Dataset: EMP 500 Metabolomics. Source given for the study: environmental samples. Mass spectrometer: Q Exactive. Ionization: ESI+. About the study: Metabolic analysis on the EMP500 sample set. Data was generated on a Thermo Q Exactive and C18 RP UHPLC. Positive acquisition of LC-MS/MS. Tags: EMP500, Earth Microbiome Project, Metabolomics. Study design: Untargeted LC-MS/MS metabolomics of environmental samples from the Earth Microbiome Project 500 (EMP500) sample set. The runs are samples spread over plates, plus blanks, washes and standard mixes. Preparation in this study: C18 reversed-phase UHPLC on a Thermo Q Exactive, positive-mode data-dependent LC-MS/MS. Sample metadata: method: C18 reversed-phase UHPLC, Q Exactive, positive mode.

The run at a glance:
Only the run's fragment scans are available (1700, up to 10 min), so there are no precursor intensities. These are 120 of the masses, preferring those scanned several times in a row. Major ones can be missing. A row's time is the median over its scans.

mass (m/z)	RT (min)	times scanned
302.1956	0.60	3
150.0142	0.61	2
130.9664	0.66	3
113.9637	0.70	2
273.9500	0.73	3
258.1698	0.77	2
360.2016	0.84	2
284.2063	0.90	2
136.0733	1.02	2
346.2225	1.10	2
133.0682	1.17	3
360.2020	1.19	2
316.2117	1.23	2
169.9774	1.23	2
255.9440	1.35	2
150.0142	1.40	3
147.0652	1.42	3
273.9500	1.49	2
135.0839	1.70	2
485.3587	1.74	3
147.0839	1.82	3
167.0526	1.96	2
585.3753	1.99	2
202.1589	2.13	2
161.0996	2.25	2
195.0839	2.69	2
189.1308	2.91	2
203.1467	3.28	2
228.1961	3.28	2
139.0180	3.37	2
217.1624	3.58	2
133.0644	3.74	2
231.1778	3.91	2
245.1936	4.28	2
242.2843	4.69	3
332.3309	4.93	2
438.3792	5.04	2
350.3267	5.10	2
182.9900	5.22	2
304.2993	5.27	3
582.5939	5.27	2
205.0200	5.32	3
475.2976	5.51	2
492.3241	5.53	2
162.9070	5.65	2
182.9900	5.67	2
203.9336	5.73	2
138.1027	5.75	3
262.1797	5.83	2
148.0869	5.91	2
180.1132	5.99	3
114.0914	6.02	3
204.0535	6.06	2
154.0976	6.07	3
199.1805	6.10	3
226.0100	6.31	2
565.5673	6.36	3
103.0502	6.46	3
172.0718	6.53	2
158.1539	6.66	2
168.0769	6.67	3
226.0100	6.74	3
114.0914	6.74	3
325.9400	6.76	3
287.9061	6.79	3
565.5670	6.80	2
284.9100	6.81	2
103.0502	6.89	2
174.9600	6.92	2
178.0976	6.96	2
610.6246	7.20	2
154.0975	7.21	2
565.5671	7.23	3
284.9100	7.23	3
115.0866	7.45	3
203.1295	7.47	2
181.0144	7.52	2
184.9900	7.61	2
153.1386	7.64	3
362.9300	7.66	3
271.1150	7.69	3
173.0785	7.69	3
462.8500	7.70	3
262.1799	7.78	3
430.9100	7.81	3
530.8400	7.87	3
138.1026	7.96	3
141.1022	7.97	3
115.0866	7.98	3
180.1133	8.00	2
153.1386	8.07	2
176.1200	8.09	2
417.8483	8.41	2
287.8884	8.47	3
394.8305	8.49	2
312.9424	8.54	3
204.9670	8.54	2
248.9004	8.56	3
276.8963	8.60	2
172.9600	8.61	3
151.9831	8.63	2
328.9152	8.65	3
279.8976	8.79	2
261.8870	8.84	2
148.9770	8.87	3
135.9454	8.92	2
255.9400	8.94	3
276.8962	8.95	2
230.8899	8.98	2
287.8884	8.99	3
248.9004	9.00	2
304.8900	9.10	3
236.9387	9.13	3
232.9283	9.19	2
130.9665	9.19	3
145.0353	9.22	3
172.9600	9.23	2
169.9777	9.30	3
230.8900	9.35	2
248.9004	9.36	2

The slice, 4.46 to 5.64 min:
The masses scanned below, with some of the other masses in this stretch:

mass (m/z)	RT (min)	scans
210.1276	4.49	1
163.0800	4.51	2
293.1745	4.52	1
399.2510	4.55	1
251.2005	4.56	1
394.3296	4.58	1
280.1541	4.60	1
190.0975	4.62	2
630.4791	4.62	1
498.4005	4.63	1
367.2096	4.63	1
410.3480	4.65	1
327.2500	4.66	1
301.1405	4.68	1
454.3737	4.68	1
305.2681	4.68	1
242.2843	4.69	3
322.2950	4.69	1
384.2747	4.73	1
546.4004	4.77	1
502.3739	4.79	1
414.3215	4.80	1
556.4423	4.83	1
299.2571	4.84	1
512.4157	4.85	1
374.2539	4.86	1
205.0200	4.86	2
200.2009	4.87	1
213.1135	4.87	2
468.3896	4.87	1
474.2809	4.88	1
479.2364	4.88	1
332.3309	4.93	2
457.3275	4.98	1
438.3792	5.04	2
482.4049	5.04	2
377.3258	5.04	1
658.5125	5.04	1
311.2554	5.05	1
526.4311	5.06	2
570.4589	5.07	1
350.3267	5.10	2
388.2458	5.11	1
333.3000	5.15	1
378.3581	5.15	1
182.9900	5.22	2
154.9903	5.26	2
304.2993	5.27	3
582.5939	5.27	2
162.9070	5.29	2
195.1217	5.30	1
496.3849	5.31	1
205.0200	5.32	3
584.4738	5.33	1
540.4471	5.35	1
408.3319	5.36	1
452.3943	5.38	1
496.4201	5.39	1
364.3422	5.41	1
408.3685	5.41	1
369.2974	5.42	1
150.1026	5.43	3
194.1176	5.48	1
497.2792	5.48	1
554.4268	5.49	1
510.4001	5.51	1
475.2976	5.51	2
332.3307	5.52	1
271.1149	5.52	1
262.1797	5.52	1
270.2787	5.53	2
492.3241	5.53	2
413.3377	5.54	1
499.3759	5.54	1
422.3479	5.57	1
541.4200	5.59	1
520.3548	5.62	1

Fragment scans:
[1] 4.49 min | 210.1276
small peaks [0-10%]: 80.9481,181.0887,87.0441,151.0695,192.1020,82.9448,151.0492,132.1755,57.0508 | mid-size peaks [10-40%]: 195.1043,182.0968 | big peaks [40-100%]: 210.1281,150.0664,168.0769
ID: Best ion formula, uncertain: C15H16N+. The call may need more than this one scan.

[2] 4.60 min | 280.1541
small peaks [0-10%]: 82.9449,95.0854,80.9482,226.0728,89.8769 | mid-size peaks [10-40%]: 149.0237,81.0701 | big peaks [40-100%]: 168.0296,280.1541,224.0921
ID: Tentative formulas, best first: C15H22NO4+ 0.85. Assuming C15H22NO4+: peaks explained: 224.0921 C11H14NO4+, 168.0296 C7H6NO4+, 149.0237 C8H5O3+, 95.0854 C7H11+, 81.0701 C6H9+. Mass differences fit C4H8 to 224.0921.

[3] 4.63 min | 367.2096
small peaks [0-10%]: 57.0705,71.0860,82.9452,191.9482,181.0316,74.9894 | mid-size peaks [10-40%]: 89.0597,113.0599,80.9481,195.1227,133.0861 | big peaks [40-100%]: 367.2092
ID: Best ion formula, uncertain: C18H32NaO6+. Estimated probability 0.73.
Peak formulas, by exact mass:
57.0705 C4H9+
71.0860 C5H11+
89.0597 C4H9O2+
113.0599 C6H9O2+
133.0861 C6H13O3+
195.1227 C8H19O5+
367.2092 C18H32NaO6+ precursor

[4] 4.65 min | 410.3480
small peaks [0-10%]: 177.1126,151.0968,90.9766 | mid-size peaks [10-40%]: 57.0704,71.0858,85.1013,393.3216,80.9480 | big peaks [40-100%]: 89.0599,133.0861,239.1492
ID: Tentatively 2-[2-[2-[2-(2-undecoxyethoxy)ethoxy]ethoxy]ethoxy]ethanol, CCCCCCCCCCCOCCOCCOCCOCCOCCO or a related isomer (C21H44O6, [M+NH4]+). Estimated probability 0.65.
Peak formulas, by exact mass:
57.0704 C4H9+
71.0858 C5H11+
85.1013 C6H13+
151.0968 C6H15O4+
239.1492 C10H23O6+
393.3216 C21H45O6+ loss of NH3

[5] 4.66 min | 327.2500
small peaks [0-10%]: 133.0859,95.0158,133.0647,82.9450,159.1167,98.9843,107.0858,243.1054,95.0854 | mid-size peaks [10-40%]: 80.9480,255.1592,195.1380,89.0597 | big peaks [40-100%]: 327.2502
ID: Composition C17H36NaO4+; not identified further. Another ion of the same compound would help confirm this.

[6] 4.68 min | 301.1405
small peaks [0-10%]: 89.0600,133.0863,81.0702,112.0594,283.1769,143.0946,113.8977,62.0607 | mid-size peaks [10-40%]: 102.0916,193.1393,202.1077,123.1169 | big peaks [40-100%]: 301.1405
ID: Best ion formula, uncertain: C16H22NaO4+. A better scan would help confirm this.

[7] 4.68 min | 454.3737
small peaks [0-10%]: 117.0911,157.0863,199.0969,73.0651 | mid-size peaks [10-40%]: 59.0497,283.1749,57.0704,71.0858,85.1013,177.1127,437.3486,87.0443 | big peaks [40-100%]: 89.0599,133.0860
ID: Tentatively CCCCCCCCCCCOCCOCCOCCOCCOCCOCCO or a related isomer (C23H48O7, [M+NH4]+). Estimated probability 0.67.
Peak formulas, by exact mass:
57.0704 C4H9+
59.0497 C3H7O+
71.0858 C5H11+
85.1013 C6H13+
87.0443 C4H7O2+
89.0599 C4H9O2+
117.0911 C6H13O2+
133.0860 C6H13O3+
157.0863 C8H13O3+
177.1127 C8H17O4+
199.0969 C10H15O4+
283.1749 C12H27O7+
437.3486 C23H49O7+ loss of NH3

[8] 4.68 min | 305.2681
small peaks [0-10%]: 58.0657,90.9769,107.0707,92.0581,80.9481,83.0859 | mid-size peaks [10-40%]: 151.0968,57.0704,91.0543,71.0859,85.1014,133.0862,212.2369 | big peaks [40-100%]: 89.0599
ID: Tentatively 2-[2-(2-undecoxyethoxy)ethoxy]ethanol, CCCCCCCCCCCOCCOCCOCCO or a related isomer (C17H36O4, [M+H]+). Estimated probability 0.65. Class: Organooxygen compounds.
Peak formulas, by exact mass:
57.0704 C4H9+
71.0859 C5H11+
85.1014 C6H13+
91.0543 C7H7+
151.0968 C6H15O4+

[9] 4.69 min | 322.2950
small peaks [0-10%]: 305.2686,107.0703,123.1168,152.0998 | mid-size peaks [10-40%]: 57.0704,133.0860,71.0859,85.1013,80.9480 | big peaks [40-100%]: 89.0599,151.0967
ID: Elutes with scan 8, and together they fit one molecule, C17H36O4, as [M+H]+ there and [M+NH4]+ here. [M+NH4]+ of C17H36O4; probably 2-[2-(2-undecoxyethoxy)ethoxy]ethanol, CCCCCCCCCCCOCCOCCOCCO or a near isomer. Estimated probability 0.72.
Peak formulas, by exact mass:
57.0704 C4H9+
71.0859 C5H11+
85.1013 C6H13+
107.0703 C4H11O3+
151.0967 C6H15O4+
305.2686 C17H37O4+ loss of NH3

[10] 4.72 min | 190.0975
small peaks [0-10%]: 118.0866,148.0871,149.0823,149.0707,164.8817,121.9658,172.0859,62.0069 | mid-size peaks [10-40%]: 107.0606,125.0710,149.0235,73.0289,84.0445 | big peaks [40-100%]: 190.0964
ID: Ion C10H12N3O+, likely [M+H]+ of C10H11N3O; structure open. Estimated probability 0.71.
Possible structures for C10H11N3O [M+H]+ (probability):
0.12 Cc1cc(C)n2c(=O)cc(C)nc2n1 (in silico)
0.88 not listed
Peak formulas, by exact mass:
84.0445 C4H6NO+
107.0606 C6H7N2+ loss of C4H5NO
125.0710 C6H9N2O+ loss of C4H3N
148.0871 C8H10N3+ loss of C2H2O
149.0707 C8H9N2O+ loss of C2H3N
190.0964 C10H12N3O+ precursor

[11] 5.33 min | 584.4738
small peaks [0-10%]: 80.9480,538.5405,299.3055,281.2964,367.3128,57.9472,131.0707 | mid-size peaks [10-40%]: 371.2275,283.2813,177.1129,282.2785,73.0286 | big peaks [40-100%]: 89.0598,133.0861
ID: Tentatively CCCCCCCCCCCCCCOCCOCCOCCOCCOCCOCCOCCOCCO or a related isomer (C30H62O9, [M+NH4]+). Estimated probability 0.55.
Peak formulas, by exact mass:
73.0286 C3H5O2+
89.0598 C4H9O2+
133.0861 C6H13O3+
177.1129 C8H17O4+
282.2785 C18H36NO+
371.2275 C16H35O9+

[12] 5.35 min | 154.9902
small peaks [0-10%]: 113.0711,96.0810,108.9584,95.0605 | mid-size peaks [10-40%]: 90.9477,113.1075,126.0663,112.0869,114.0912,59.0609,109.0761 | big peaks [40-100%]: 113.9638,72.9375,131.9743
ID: Reads as inorganic or metal-containing ion. Estimated probability 0.80.

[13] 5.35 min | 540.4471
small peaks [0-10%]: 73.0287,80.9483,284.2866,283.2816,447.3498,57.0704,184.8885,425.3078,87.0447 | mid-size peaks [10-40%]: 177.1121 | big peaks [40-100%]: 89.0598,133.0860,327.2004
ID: Tentatively CCCCCCCCCCCCCCOCCOCCOCCOCCOCCOCCOCCO or a related isomer (C28H58O8, [M+NH4]+). Estimated probability 0.60.
Peak formulas, by exact mass:
73.0287 C3H5O2+
327.2004 C14H31O8+

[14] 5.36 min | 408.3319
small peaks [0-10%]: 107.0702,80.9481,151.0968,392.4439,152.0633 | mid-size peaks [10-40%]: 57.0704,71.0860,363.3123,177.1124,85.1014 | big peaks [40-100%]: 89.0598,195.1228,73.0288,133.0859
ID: [M+NH4]+ of C21H42O6; probably 2-[2-[2-(2-dodecoxyethoxy)ethoxy]ethoxy]ethyl formate, CCCCCCCCCCCCOCCOCCOCCOCCOC=O or a near isomer. Estimated probability 0.70.
Peak formulas, by exact mass:
57.0704 C4H9+
71.0860 C5H11+
73.0288 C3H5O2+
85.1014 C6H13+
107.0702 C4H11O3+
151.0968 C6H15O4+
195.1228 C8H19O5+
363.3123 C20H43O5+ loss of CH3NO

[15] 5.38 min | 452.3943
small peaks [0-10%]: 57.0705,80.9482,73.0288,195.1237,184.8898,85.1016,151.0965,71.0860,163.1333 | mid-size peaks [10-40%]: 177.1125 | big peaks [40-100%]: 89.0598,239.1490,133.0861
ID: [M+NH4]+ of C24H50O6; probably CCCCCCCCCCCCCCOCCOCCOCCOCCOCCO or a near isomer. Estimated probability 0.74. Class: Organooxygen compounds.
Peak formulas, by exact mass:
57.0705 C4H9+
73.0288 C3H5O2+
195.1237 C8H19O5+
239.1490 C10H23O6+

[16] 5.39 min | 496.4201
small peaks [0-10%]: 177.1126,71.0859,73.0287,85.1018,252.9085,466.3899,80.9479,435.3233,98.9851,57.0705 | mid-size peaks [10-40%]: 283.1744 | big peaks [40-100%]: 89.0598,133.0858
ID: Ion C26H58NO7+, likely [M+NH4]+ of C26H54O7; structure open. Estimated probability 0.89.
Peak formulas, by exact mass:
71.0859 C5H11+
73.0287 C3H5O2+
85.1018 C6H13+
283.1744 C12H27O7+

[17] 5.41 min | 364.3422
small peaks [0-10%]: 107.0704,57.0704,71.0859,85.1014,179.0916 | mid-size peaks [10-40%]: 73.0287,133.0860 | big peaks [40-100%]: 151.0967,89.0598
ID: Tentatively 2-[2-(2-tetradecoxyethoxy)ethoxy]ethanol, CCCCCCCCCCCCCCOCCOCCOCCO or a related isomer (C20H42O4, [M+NH4]+). Estimated probability 0.51.
Peak formulas, by exact mass:
57.0704 C4H9+
71.0859 C5H11+
73.0287 C3H5O2+
85.1014 C6H13+
107.0704 C4H11O3+
151.0967 C6H15O4+

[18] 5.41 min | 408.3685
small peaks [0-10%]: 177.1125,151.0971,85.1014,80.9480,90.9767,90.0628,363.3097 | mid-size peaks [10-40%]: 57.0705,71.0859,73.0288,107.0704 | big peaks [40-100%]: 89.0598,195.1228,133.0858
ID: Tentatively 2-[2-[2-(2-tetradecoxyethoxy)ethoxy]ethoxy]ethanol, CCCCCCCCCCCCCCOCCOCCOCCOCCO or a related isomer (C22H46O5, [M+NH4]+). Estimated probability 0.63. Class: Organooxygen compounds.
Peak formulas, by exact mass:
57.0705 C4H9+
71.0859 C5H11+
73.0288 C3H5O2+
107.0704 C4H11O3+
151.0971 C6H15O4+
195.1228 C8H19O5+

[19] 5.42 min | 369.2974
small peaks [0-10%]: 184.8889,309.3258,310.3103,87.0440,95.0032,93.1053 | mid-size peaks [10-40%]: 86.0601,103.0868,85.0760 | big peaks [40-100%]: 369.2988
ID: Elutes with scan 17, and together they fit one molecule, C20H42O4, as [M+NH4]+ there and [M+Na]+ here. So this ion is probably C20H42NaO4+.

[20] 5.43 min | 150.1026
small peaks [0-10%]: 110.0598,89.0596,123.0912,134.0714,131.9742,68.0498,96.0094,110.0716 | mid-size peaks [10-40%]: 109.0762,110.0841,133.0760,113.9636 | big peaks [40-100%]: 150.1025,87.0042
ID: Composition C8H12N3+; not identified further. Estimated probability 0.98.
Peak formulas, by exact mass:
68.0498 C4H6N+ loss of C4H6N2
109.0762 C6H9N2+ loss of C2H3N
110.0716 C5H8N3+ loss of C3H4
123.0912 C7H11N2+ loss of HCN
133.0760 C8H9N2+ loss of NH3
134.0714 C7H8N3+ loss of CH4
150.1025 C8H12N3+ precursor

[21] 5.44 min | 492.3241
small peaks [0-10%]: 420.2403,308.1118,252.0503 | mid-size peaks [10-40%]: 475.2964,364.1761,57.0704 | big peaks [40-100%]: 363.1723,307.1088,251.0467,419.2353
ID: Tentatively bis(2,4-ditert-butylphenyl) hydrogen phosphate, CC(C)(C)c1ccc(OP(=O)(O)Oc2ccc(C(C)(C)C)cc2C(C)(C)C)c(C(C)(C)C)c1 (C28H43O4P, [M+NH4]+). Estimated probability 0.64.
Possible structures for C28H43O4P [M+NH4]+ (probability):
0.64 bis(2,4-ditert-butylphenyl) hydrogen phosphate, CC(C)(C)c1ccc(OP(=O)(O)Oc2ccc(C(C)(C)C)cc2C(C)(C)C)c(C(C)(C)C)c1
0.04 bis(2,6-ditert-butylphenyl) hydrogen phosphate, CC(C)(C)c1cccc(C(C)(C)C)c1OP(=O)(O)Oc1c(C(C)(C)C)cccc1C(C)(C)C
0.03 bis(3,5-ditert-butylphenyl) hydrogen phosphate, CC(C)(C)c1cc(OP(=O)(O)Oc2cc(C(C)(C)C)cc(C(C)(C)C)c2)cc(C(C)(C)C)c1
0.29 not listed
Peak formulas, by exact mass:
57.0704 C4H9+
251.0467 C12H12O4P+
307.1088 C16H20O4P+
363.1723 C20H28O4P+
419.2353 C24H36O4P+ loss of C4H11N
475.2964 C28H44O4P+ loss of NH3

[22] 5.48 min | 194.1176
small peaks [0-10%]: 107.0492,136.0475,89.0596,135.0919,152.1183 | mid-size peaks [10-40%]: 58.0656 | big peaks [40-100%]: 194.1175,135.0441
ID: Ion C11H16NO2+, likely [M]+ of C11H16NO2; structure open. Estimated probability 0.88.
Possible structures for C11H16NO2 [M]+ (probability):
0.57 (4-carboxyphenyl)methyl-trimethylazanium, C[N+](C)(C)Cc1ccc(C(=O)O)cc1
0.06 (3-carboxyphenyl)methyl-trimethylazanium, C[N+](C)(C)Cc1cccc(C(=O)O)c1
0.37 not listed
Peak formulas, by exact mass:
58.0656 C3H8N+
107.0492 C7H7O+ loss of C4H9NO
135.0441 C8H7O2+ loss of C3H9N
194.1175 C11H16NO2+ precursor

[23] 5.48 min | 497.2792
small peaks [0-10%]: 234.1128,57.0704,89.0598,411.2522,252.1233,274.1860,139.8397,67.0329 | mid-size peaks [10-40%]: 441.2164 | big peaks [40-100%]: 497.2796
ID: Comes out with scan 21, and together they fit one molecule, C28H43O4P, as [M+NH4]+ there and [M+Na]+ here. Without that clue: Tentatively Cc1c(C)c(S(=O)(=O)NC(N)=NCCCC(N)C(=O)OC(C)(C)C)c(C)c2c1OC(C)(C)CC2 (C24H40N4O5S, [M+H]+). A better scan would help confirm this. Estimated probability 0.50.
Possible structures for C24H40N4O5S [M+H]+ (probability):
0.50 Cc1c(C)c(S(=O)(=O)NC(N)=NCCCC(N)C(=O)OC(C)(C)C)c(C)c2c1OC(C)(C)CC2
0.50 not listed
Peak formulas, by exact mass:
57.0704 C4H9+
234.1128 C13H16NO3+
252.1233 C13H18NO4+
441.2164 C20H33N4O5S+ loss of C4H8
497.2796 C24H41N4O5S+ precursor

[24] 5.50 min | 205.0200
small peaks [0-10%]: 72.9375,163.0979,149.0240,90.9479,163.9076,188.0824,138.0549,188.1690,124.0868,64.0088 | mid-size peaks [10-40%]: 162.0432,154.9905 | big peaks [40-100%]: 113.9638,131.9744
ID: Reads as inorganic or metal-containing ion. Estimated probability 0.80.

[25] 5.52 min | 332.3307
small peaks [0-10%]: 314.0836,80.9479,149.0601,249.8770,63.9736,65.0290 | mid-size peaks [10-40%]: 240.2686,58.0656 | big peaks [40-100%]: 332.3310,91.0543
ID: [M]+ of C23H42N; probably Benzyl-dimethyl-tetradecylammonium, CCCCCCCCCCCCCC[N+](C)(C)Cc1ccccc1 or a near isomer. Estimated probability 0.85.
Peak formulas, by exact mass:
58.0656 C3H8N+
91.0543 C7H7+
240.2686 C16H34N+ loss of C7H8
332.3310 C23H42N+ precursor

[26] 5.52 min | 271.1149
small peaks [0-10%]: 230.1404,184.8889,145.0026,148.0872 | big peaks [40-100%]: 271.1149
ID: Reads as inorganic or metal-containing ion. A better scan would help confirm this. Estimated probability 0.78.

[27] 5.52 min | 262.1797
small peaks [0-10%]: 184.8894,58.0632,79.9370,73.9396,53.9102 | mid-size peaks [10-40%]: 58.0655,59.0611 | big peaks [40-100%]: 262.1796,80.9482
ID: Best ion formula, uncertain: C16H24NO2+. A better scan would help confirm this.

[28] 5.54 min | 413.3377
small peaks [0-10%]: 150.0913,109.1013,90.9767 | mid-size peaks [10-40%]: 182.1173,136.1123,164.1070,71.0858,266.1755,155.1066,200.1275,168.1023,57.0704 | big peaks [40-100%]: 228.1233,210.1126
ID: Best ion formula, uncertain: C23H45N2O4+. Estimated probability 0.78.
Peak formulas, by exact mass:
57.0704 C4H9+
71.0858 C5H11+
109.1013 C8H13+
136.1123 C9H14N+
150.0913 C9H12NO+
155.1066 C9H15O2+
164.1070 C10H14NO+
168.1023 C9H14NO2+
182.1173 C10H16NO2+
200.1275 C10H18NO3+
210.1126 C11H16NO3+
228.1233 C11H18NO4+

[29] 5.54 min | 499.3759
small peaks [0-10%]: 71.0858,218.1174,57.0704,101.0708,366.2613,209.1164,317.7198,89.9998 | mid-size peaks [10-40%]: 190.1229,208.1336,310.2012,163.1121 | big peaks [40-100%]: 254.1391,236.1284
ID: Best ion formula, uncertain: C27H51N2O6+. Estimated probability 0.61.
Peak formulas, by exact mass:
57.0704 C4H9+
71.0858 C5H11+
101.0708 C4H9N2O+
163.1121 C11H15O+
190.1229 C12H16NO+
208.1336 C12H18NO2+
218.1174 C13H16NO2+
236.1284 C13H18NO3+
254.1391 C13H20NO4+
310.2012 C17H28NO4+

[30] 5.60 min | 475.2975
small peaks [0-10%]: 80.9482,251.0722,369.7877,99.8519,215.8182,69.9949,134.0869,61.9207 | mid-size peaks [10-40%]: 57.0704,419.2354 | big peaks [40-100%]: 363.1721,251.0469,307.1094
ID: Elutes with scan 21, and the two masses fit one molecule, C28H43O4P, as [M+NH4]+ there and [M+H]+ here. Tentatively bis(2,4-ditert-butylphenyl) hydrogen phosphate, CC(C)(C)c1ccc(OP(=O)(O)Oc2ccc(C(C)(C)C)cc2C(C)(C)C)c(C(C)(C)C)c1 (C28H43O4P, [M+H]+). Estimated probability 0.58.
Possible structures for C28H43O4P [M+H]+ (probability):
0.58 bis(2,4-ditert-butylphenyl) hydrogen phosphate, CC(C)(C)c1ccc(OP(=O)(O)Oc2ccc(C(C)(C)C)cc2C(C)(C)C)c(C(C)(C)C)c1
0.42 not listed
Peak formulas, by exact mass:
57.0704 C4H9+
251.0469 C12H12O4P+
307.1094 C16H20O4P+
363.1721 C20H28O4P+
419.2354 C24H36O4P+ loss of C4H8

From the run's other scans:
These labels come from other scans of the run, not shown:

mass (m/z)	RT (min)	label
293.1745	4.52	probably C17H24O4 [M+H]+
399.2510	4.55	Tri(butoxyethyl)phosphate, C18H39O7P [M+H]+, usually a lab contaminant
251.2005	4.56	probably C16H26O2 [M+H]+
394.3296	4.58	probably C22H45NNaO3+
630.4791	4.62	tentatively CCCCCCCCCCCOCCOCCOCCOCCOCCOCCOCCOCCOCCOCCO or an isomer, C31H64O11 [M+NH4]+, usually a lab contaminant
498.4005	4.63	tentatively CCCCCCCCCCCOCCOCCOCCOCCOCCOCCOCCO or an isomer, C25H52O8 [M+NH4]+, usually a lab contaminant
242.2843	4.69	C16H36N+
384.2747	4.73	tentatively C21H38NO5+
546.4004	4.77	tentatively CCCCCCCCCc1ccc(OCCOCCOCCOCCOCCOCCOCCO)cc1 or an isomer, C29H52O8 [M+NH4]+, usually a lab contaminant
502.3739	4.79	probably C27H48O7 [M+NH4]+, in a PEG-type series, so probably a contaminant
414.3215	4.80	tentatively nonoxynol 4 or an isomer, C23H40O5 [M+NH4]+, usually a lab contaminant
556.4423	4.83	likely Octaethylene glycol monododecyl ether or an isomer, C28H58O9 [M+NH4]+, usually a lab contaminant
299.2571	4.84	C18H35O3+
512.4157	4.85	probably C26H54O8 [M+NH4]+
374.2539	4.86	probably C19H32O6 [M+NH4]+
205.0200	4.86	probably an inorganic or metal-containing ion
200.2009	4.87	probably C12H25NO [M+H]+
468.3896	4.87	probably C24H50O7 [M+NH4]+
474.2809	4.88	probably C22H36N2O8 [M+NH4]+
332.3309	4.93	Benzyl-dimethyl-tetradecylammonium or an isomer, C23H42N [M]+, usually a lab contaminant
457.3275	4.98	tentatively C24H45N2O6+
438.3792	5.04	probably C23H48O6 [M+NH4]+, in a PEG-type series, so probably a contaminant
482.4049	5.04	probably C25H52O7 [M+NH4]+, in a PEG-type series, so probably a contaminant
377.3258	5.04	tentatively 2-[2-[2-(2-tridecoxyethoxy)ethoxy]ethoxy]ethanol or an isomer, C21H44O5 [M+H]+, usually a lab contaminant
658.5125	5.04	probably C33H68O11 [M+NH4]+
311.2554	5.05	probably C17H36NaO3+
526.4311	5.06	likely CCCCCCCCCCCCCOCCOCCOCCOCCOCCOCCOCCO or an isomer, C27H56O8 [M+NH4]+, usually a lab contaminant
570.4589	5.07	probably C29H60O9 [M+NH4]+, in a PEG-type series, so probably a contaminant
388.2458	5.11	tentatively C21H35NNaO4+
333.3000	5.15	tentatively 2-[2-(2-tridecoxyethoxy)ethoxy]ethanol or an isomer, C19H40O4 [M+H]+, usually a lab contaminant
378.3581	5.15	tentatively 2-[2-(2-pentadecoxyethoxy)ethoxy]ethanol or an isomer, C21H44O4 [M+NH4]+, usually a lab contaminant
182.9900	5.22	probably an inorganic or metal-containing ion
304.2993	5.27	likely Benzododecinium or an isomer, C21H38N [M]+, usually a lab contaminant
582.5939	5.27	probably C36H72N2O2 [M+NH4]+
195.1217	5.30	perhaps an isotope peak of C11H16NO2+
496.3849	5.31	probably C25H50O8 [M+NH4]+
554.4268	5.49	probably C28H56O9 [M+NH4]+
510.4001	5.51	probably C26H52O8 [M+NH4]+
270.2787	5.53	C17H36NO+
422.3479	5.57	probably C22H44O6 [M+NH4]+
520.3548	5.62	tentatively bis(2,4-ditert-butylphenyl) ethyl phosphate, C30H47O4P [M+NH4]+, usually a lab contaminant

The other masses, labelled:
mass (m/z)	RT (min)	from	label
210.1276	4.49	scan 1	tentatively C15H16N+
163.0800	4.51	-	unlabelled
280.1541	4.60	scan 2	unlabelled
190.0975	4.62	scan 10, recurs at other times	probably C10H11N3O [M+H]+ (perhaps background, or a peak's tail)
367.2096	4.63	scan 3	tentatively C18H32NaO6+
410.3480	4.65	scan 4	tentatively 2-[2-[2-[2-(2-undecoxyethoxy)ethoxy]ethoxy]ethoxy]ethanol or an isomer, C21H44O6 [M+NH4]+, usually a lab contaminant
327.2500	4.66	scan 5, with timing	probably [M+Na]+ of the molecule that gives 322.2950 (likely 2-[2-(2-undecoxyethoxy)ethoxy]ethanol or an isomer), usually a lab contaminant
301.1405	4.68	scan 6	tentatively C16H22NaO4+
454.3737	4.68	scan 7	tentatively CCCCCCCCCCCOCCOCCOCCOCCOCCOCCO or an isomer, C23H48O7 [M+NH4]+, usually a lab contaminant
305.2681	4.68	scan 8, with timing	probably [M+H]+ of the molecule that gives 322.2950 (likely 2-[2-(2-undecoxyethoxy)ethoxy]ethanol or an isomer), usually a lab contaminant
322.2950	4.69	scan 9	likely 2-[2-(2-undecoxyethoxy)ethoxy]ethanol or an isomer, C17H36O4 [M+NH4]+, usually a lab contaminant
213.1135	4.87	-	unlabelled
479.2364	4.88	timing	probably [M+Na]+ of the molecule that gives 474.2809 (C22H36N2O8)
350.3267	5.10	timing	probably [M+NH4]+ of the molecule that gives 333.3000 (tentatively 2-[2-(2-tridecoxyethoxy)ethoxy]ethanol or an isomer), usually a lab contaminant
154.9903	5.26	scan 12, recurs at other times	probably an inorganic or metal-containing ion (perhaps background, or a peak's tail)
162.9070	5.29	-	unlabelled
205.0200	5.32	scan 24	probably an inorganic or metal-containing ion
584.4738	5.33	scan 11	tentatively CCCCCCCCCCCCCCOCCOCCOCCOCCOCCOCCOCCOCCO or an isomer, C30H62O9 [M+NH4]+, usually a lab contaminant
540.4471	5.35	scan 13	tentatively CCCCCCCCCCCCCCOCCOCCOCCOCCOCCOCCOCCO or an isomer, C28H58O8 [M+NH4]+, usually a lab contaminant
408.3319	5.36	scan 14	likely 2-[2-[2-(2-dodecoxyethoxy)ethoxy]ethoxy]ethyl formate or an isomer, C21H42O6 [M+NH4]+, usually a lab contaminant
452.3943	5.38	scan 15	likely CCCCCCCCCCCCCCOCCOCCOCCOCCOCCO or an isomer, C24H50O6 [M+NH4]+, usually a lab contaminant
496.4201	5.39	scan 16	probably C26H54O7 [M+NH4]+, in a PEG-type series, so probably a contaminant
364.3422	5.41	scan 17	tentatively 2-[2-(2-tetradecoxyethoxy)ethoxy]ethanol or an isomer, C20H42O4 [M+NH4]+, usually a lab contaminant
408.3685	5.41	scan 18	tentatively 2-[2-[2-(2-tetradecoxyethoxy)ethoxy]ethoxy]ethanol or an isomer, C22H46O5 [M+NH4]+, usually a lab contaminant
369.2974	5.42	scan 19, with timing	probably [M+Na]+ of the molecule that gives 364.3422 (tentatively 2-[2-(2-tetradecoxyethoxy)ethoxy]ethanol or an isomer), usually a lab contaminant
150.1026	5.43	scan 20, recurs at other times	C8H12N3+ (perhaps background, or a peak's tail)
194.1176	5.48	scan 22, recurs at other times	probably C11H16NO2 [M]+ (perhaps background, or a peak's tail)
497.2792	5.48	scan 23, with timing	tentatively Cc1c(C)c(S(=O)(=O)NC(N)=NCCCC(N)C(=O)OC(C)(C)C)c(C)c2c1OC(C)(C)CC2, C24H40N4O5S [M+H]+, though it may just be [M+Na]+ of the molecule that gives 475.2976 (C28H43O4P), usually a lab contaminant
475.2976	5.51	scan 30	tentatively bis(2,4-ditert-butylphenyl) hydrogen phosphate, C28H43O4P [M+H]+, usually a lab contaminant
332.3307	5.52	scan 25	likely Benzyl-dimethyl-tetradecylammonium or an isomer, C23H42N [M]+, usually a lab contaminant
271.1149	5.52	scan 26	probably an inorganic or metal-containing ion
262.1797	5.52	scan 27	tentatively C16H24NO2+
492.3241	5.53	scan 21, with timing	probably [M+NH4]+ of the molecule that gives 475.2976 (C28H43O4P), usually a lab contaminant
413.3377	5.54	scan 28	tentatively C23H45N2O4+
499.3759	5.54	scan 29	tentatively C27H51N2O6+
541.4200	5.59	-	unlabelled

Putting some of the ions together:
- At 4.69 min, 3 masses probably come from one molecule, likely 2-[2-(2-undecoxyethoxy)ethoxy]ethanol or an isomer (C17H36O4), usually a lab contaminant: 322.2950 [M+NH4]+, 305.2681 [M+H]+ and 327.2500 [M+Na]+.
- At 4.88 min, 2 masses probably come from one molecule, C22H36N2O8: 474.2809 [M+NH4]+ and 479.2364 [M+Na]+.
- At 5.15 min, 2 masses probably come from one molecule, tentatively 2-[2-(2-tridecoxyethoxy)ethoxy]ethanol or an isomer (C19H40O4), usually a lab contaminant: 333.3000 [M+H]+ and 350.3267 [M+NH4]+.
- At 5.41 min, 2 masses probably come from one molecule, tentatively 2-[2-(2-tetradecoxyethoxy)ethoxy]ethanol or an isomer (C20H42O4), usually a lab contaminant: 364.3422 [M+NH4]+ and 369.2974 [M+Na]+.
- At 5.51 min, 2 masses probably come from one molecule, tentatively bis(2,4-ditert-butylphenyl) hydrogen phosphate (C28H43O4P), usually a lab contaminant: 475.2976 [M+H]+ and 492.3241 [M+NH4]+.